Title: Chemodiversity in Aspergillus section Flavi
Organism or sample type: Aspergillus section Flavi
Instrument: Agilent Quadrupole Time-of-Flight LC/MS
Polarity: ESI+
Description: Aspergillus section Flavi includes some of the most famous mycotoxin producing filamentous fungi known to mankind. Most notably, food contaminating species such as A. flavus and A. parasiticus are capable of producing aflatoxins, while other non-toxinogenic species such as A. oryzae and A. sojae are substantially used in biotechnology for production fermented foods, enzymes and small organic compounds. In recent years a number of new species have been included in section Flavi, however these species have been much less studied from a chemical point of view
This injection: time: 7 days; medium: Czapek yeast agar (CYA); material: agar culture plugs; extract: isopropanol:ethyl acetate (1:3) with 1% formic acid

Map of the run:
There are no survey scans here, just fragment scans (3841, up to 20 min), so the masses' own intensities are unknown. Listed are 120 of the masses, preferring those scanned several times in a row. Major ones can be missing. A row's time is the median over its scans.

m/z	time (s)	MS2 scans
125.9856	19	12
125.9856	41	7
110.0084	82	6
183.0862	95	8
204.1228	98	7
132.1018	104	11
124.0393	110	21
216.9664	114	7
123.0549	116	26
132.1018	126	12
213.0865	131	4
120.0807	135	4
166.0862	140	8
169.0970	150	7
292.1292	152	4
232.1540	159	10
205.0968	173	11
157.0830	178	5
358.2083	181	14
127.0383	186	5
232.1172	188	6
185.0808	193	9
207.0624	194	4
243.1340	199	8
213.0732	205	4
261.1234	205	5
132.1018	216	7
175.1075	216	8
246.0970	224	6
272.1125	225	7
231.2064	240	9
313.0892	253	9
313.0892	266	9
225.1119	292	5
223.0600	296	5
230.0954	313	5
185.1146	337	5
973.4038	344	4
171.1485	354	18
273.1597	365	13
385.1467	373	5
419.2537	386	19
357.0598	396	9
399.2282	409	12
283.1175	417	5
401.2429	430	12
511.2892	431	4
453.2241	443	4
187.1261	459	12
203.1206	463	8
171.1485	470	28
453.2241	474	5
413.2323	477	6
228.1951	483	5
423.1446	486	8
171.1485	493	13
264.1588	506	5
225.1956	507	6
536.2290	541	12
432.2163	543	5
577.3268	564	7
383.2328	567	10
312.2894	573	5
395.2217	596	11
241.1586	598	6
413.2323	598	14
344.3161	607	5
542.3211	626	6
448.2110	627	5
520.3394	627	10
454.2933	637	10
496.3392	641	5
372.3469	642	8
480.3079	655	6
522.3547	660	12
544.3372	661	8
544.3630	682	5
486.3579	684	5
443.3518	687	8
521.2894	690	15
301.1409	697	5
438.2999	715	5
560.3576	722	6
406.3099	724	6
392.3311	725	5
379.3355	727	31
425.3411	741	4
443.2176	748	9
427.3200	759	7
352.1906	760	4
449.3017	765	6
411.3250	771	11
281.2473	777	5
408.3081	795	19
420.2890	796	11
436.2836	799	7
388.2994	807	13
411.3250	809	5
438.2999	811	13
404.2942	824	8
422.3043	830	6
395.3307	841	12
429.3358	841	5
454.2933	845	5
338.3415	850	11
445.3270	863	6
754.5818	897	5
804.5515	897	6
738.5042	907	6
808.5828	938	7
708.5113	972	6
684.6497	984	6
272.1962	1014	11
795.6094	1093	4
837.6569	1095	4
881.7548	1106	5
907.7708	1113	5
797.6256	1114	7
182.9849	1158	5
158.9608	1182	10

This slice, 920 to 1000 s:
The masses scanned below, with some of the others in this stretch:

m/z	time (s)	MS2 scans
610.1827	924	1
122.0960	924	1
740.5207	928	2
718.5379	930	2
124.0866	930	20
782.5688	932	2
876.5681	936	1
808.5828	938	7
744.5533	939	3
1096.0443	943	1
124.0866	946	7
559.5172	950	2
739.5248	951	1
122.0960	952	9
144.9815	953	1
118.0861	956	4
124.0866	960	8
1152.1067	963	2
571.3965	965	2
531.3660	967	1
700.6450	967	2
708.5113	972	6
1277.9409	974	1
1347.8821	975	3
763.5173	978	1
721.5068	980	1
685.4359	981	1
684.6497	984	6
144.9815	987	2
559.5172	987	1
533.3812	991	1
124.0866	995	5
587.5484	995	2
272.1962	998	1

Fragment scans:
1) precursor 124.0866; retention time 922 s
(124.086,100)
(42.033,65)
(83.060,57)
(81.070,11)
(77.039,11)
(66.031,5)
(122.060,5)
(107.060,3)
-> Ion formula C6H10N3+; adduct and structure open.
Peaks: 42.033: C2H4N+ loss of C4H6N2; 83.060: C4H7N2+ loss of C2H3N; 107.060: C6H7N2+ loss of NH3; 124.086: C6H10N3+ (precursor)

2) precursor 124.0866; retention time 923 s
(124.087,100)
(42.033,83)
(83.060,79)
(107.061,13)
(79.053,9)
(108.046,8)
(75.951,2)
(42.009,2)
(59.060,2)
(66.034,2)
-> Ion formula C6H10N3+; adduct and structure open.
Peaks: 42.033: C2H4N+ loss of C4H6N2; 83.060: C4H7N2+ loss of C2H3N; 107.061: C6H7N2+ loss of NH3; 124.087: C6H10N3+ (precursor)

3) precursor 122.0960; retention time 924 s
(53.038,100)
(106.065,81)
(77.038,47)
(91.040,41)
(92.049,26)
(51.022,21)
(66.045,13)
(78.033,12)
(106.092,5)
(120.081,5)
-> Ion formula C8H12N+; adduct and structure open.
Peaks: 51.022: C4H3+ loss of C4H9N; 53.038: C4H5+ loss of C4H7N; 77.038: C6H5+ loss of C2H7N; 78.033: C5H4N+ loss of C3H8; 92.049: C6H6N+ loss of C2H6; 106.065: C7H8N+ loss of CH4

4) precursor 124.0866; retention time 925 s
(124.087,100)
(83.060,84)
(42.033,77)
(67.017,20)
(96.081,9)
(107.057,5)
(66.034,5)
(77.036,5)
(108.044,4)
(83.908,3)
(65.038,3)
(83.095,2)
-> Ion formula C6H10N3+; adduct and structure open.
Peaks: 42.033: C2H4N+ loss of C4H6N2; 66.034: C4H4N+ loss of C2H6N2; 83.060: C4H7N2+ loss of C2H3N; 124.087: C6H10N3+ (precursor)

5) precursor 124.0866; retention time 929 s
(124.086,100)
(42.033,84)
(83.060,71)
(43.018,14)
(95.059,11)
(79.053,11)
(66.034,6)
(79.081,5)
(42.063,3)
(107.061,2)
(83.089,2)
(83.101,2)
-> Ion formula C6H10N3+; adduct and structure open.
Peaks: 42.033: C2H4N+ loss of C4H6N2; 66.034: C4H4N+ loss of C2H6N2; 83.060: C4H7N2+ loss of C2H3N; 95.059: C5H7N2+ loss of CH3N; 124.086: C6H10N3+ (precursor)

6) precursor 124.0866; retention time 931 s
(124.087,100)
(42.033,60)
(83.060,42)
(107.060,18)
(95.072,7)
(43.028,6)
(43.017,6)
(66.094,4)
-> Ion formula C6H10N3+; adduct and structure open.
Peaks: 42.033: C2H4N+ loss of C4H6N2; 83.060: C4H7N2+ loss of C2H3N; 107.060: C6H7N2+ loss of NH3; 124.087: C6H10N3+ (precursor)

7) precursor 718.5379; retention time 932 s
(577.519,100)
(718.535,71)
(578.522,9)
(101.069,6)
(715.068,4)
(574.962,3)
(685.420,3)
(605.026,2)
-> PE 34:1, C39H76NO8P, [M+H]+; phosphatidylethanolamine by its class-specific fragments.
Peaks: 577.519: C37H69O4+; 718.535: C39H77NO8P+ (precursor)

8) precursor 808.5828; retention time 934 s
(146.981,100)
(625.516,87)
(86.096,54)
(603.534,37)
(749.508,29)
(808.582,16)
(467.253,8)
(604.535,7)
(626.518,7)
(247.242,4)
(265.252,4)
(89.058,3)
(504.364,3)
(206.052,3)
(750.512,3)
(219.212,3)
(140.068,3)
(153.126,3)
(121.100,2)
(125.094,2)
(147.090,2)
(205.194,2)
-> Ion formula C44H84NNaO8P+; adduct and structure open.
Peaks: 86.096: C5H12N+; 146.981: C2H5NaO4P+; 247.242: C18H31+; 467.253: C23H41NaO6P+; 603.534: C39H71O4+; 749.508: C41H75NaO8P+ loss of C3H9N; 808.582: C44H84NNaO8P+ (precursor)

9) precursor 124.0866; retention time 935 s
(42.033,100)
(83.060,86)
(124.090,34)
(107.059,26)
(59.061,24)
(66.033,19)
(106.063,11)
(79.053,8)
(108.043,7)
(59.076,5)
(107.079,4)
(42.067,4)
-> Ion formula C6H10N3+; adduct and structure open.
Peaks: 42.033: C2H4N+ loss of C4H6N2; 59.061: C2H7N2+ loss of C4H3N; 66.033: C4H4N+ loss of C2H6N2; 83.060: C4H7N2+ loss of C2H3N; 107.059: C6H7N2+ loss of NH3

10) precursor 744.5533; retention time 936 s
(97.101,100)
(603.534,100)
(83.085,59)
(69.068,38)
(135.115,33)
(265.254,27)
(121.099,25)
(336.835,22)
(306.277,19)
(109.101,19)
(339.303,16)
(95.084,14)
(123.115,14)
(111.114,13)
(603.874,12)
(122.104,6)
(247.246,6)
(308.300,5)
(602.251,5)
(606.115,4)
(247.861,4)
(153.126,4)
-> Lipid: PE 36:2 (C41H78NO8P, [M+H]+).
Peaks: 83.085: C6H11+; 97.101: C7H13+; 109.101: C8H13+; 339.303: C25H39+; 603.534: C39H71O4+

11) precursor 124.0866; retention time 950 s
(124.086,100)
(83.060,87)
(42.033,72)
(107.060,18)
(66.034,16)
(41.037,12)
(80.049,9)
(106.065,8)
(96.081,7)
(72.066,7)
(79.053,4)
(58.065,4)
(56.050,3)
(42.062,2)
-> Ion formula C6H10N3+; adduct and structure open.
Peaks: 42.033: C2H4N+ loss of C4H6N2; 58.065: C3H8N+ loss of C3H2N2; 66.034: C4H4N+ loss of C2H6N2; 80.049: C5H6N+ loss of CH4N2; 83.060: C4H7N2+ loss of C2H3N; 107.060: C6H7N2+ loss of NH3; 124.086: C6H10N3+ (precursor)

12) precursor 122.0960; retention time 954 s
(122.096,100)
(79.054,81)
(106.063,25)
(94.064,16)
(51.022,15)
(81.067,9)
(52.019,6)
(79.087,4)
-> C8H12N+; most likely C8H11N as [M+H]+. No structure assigned.
Peaks: 51.022: C4H3+ loss of C4H9N; 79.054: C6H7+ loss of C2H5N; 94.064: C6H8N+ loss of C2H4; 122.096: C8H12N+ (precursor)
Possible structures for C8H11N [M+H]+ (probability): 5-Ethyl-2-methylpyridine, CCc1ccc(C)nc1 33%; 2-ethyl-6-methylpyridine, CCc1cccc(C)n1 7%; 2,4-Dimethylaniline, Cc1ccc(N)c(C)c1 5%; other 55%

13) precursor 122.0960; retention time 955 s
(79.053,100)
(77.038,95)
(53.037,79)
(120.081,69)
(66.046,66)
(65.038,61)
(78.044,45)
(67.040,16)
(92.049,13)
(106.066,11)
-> Ion formula C8H12N+; adduct and structure open.
Peaks: 65.038: C5H5+ loss of C3H7N; 77.038: C6H5+ loss of C2H7N; 79.053: C6H7+ loss of C2H5N; 92.049: C6H6N+ loss of C2H6

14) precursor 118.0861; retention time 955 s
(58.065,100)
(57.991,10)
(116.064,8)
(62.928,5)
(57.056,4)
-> Ion formula C5H12NO2+; adduct and structure open.
Peaks: 58.065: C3H8N+ loss of C2H4O2

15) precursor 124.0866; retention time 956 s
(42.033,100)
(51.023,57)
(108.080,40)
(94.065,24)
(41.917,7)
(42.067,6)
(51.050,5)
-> C6H10N3+; most likely C6H9N3 as [M+H]+. No structure assigned.
Peaks: 42.033: C2H4N+ loss of C4H6N2; 51.023: C4H3+ loss of C2H7N3
Possible structures for C6H9N3 [M+H]+ (probability): benzene-1,3,5-triamine, Nc1cc(N)cc(N)c1 20%; other 80%

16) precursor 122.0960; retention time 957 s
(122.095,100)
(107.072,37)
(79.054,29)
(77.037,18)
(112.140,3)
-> C8H12N+; most likely C8H11N as [M+H]+. No structure assigned. Class: Benzene and substituted derivatives.
Peaks: 79.054: C6H7+ loss of C2H5N; 107.072: C7H9N+•; 122.095: C8H12N+ (precursor)
Possible structures for C8H11N [M+H]+ (probability): 2,5-Xylidine, Cc1ccc(C)c(N)c1 34%; 3,5-Xylidine, Cc1cc(C)cc(N)c1 16%; 2,4-Dimethylaniline, Cc1ccc(N)c(C)c1 15%; 3,4-Dimethylaniline, Cc1ccc(N)cc1C 12%; other 23%

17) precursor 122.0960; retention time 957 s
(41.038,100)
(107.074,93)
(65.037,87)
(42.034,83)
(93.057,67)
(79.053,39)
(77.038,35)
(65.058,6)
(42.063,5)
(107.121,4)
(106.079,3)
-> Ion formula C8H12N+; adduct and structure open.
Peaks: 41.038: C3H5+ loss of C5H7N; 42.034: C2H4N+ loss of C6H8; 77.038: C6H5+ loss of C2H7N; 79.053: C6H7+ loss of C2H5N; 93.057: C6H7N+•
Possible structures for C8H11N [M+H]+ (probability): 2,4,6-Trimethylpyridine, Cc1cc(C)nc(C)c1 7%; 2,6-Xylidine, Cc1cccc(C)c1N 6%; 2,3-Xylidine, Cc1cccc(N)c1C 4%; 2,5-Xylidine, Cc1ccc(C)c(N)c1 3%; 2,4-Dimethylaniline, Cc1ccc(N)c(C)c1 3%; other 77%

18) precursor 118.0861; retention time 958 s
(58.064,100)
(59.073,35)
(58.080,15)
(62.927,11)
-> Ion formula C5H12NO2+; adduct and structure open.
Peaks: 58.064: C3H8N+ loss of C2H4O2

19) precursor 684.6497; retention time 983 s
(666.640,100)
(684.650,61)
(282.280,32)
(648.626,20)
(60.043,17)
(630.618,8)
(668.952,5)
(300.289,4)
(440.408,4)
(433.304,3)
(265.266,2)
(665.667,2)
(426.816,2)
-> A weak lead: Cer 42:0;O4, C42H85NO5, [M+H]+.
Peaks: 60.043: C2H6NO+; 282.280: C18H36NO+; 300.289: C18H38NO2+; 630.618: C42H80NO2+ loss of 3 H2O; 648.626: C42H82NO3+ loss of 2 H2O; 666.640: C42H84NO4+ loss of H2O; 684.650: C42H86NO5+ (precursor)

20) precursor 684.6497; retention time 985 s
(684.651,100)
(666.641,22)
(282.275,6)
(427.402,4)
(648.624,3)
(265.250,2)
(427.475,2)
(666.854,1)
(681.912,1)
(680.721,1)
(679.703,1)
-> C42H86NO5+; most likely C42H85NO5 as [M+H]+. No structure assigned. This scan alone may not settle the call.
Peaks: 666.641: C42H84NO4+ loss of H2O; 684.651: C42H86NO5+ (precursor)

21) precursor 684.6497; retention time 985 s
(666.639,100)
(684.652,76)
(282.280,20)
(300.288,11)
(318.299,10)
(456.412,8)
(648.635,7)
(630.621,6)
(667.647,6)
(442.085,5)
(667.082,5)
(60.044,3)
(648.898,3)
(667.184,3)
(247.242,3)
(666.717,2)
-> C42H86NO5+; most likely C42H85NO5 as [M+H]+. No structure assigned. Class: Sphingolipids. This scan alone may not settle the call.
Peaks: 318.299: C18H40NO3+; 666.639: C42H84NO4+ loss of H2O; 684.652: C42H86NO5+ (precursor)

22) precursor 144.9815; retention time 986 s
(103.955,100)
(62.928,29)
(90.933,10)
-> Ion formula C2H7ClO3P+; adduct and structure open. Some main peaks are unassigned, so the spectrum may be mixed.

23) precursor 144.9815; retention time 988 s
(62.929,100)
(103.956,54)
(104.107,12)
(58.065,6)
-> Ion formula C2H7ClO3P+; adduct and structure open. This scan alone may not settle the call. Some main peaks are unassigned, so the spectrum may be mixed.

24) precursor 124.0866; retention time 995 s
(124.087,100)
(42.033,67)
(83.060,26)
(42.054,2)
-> Ion formula C6H10N3+; adduct and structure open. This scan alone may not settle the call.

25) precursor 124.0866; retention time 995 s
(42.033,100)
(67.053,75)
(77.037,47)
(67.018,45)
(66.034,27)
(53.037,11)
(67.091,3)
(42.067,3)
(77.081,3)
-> Best ion formula, uncertain: C6H10N3+.

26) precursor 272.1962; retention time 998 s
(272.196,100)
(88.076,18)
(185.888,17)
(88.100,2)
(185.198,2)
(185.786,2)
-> Best ion formula, uncertain: C13H26N3O3+. This scan alone may not settle the call.
Peaks: 88.076: C4H10NO+; 272.196: C13H26N3O3+ (precursor)

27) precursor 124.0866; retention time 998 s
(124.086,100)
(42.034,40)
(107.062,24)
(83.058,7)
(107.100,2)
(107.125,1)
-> C6H10N3+; most likely C6H9N3 as [M+H]+. No structure assigned. This scan alone may not settle the call.
Peaks: 42.034: C2H4N+ loss of C4H6N2; 124.086: C6H10N3+ (precursor)
Possible structures for C6H9N3 [M+H]+ (probability): 2,4,6-trimethyl-1,3,5-triazine, Cc1nc(C)nc(C)n1 14%; Cyanomethine, Cc1cc(N)nc(C)n1 8%; 2,5-dimethylpyrimidin-4-amine, Cc1ncc(C)c(N)n1 3%; other 75%

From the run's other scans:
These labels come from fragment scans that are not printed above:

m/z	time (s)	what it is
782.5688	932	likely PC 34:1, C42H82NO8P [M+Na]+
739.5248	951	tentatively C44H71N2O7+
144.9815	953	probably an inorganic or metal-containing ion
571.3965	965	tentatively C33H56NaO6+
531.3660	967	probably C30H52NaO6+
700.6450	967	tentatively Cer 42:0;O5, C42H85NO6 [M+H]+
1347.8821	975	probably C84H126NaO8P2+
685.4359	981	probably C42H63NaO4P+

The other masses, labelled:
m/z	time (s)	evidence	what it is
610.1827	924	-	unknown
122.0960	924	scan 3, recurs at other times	C8H12N+ (perhaps background, or a peak's tail)
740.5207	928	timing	probably [M+Na]+ of the molecule that gives 718.5379 (PE 34:1)
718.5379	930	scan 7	PE 34:1, C39H76NO8P [M+H]+
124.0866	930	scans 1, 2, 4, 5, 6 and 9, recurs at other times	C6H10N3+ (perhaps background, or a peak's tail)
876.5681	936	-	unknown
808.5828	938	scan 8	C44H84NNaO8P+
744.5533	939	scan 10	PE 36:2, C41H78NO8P [M+H]+
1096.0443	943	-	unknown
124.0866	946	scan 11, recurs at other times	C6H10N3+ (perhaps background, or a peak's tail)
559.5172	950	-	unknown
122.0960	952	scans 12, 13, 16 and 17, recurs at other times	probably C8H11N [M+H]+ (perhaps background, or a peak's tail)
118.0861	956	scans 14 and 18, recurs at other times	C5H12NO2+ (perhaps background, or a peak's tail)
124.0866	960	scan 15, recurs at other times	probably C6H9N3 [M+H]+ (perhaps background, or a peak's tail)
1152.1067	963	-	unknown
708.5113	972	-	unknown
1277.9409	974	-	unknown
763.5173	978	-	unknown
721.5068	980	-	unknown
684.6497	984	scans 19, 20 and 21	tentatively Cer 42:0;O4, C42H85NO5 [M+H]+
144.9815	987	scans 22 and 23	probably C2H7ClO3P+ (the spectrum may be mixed)
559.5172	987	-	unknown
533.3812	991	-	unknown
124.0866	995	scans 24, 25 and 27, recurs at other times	probably C6H9N3 [M+H]+ (perhaps background, or a peak's tail)
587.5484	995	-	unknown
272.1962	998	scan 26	tentatively C13H26N3O3+

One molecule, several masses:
- At 930 s, 2 masses probably come from one molecule, PE 34:1 (C39H76NO8P): 718.5379 [M+H]+ and 740.5207 [M+Na]+.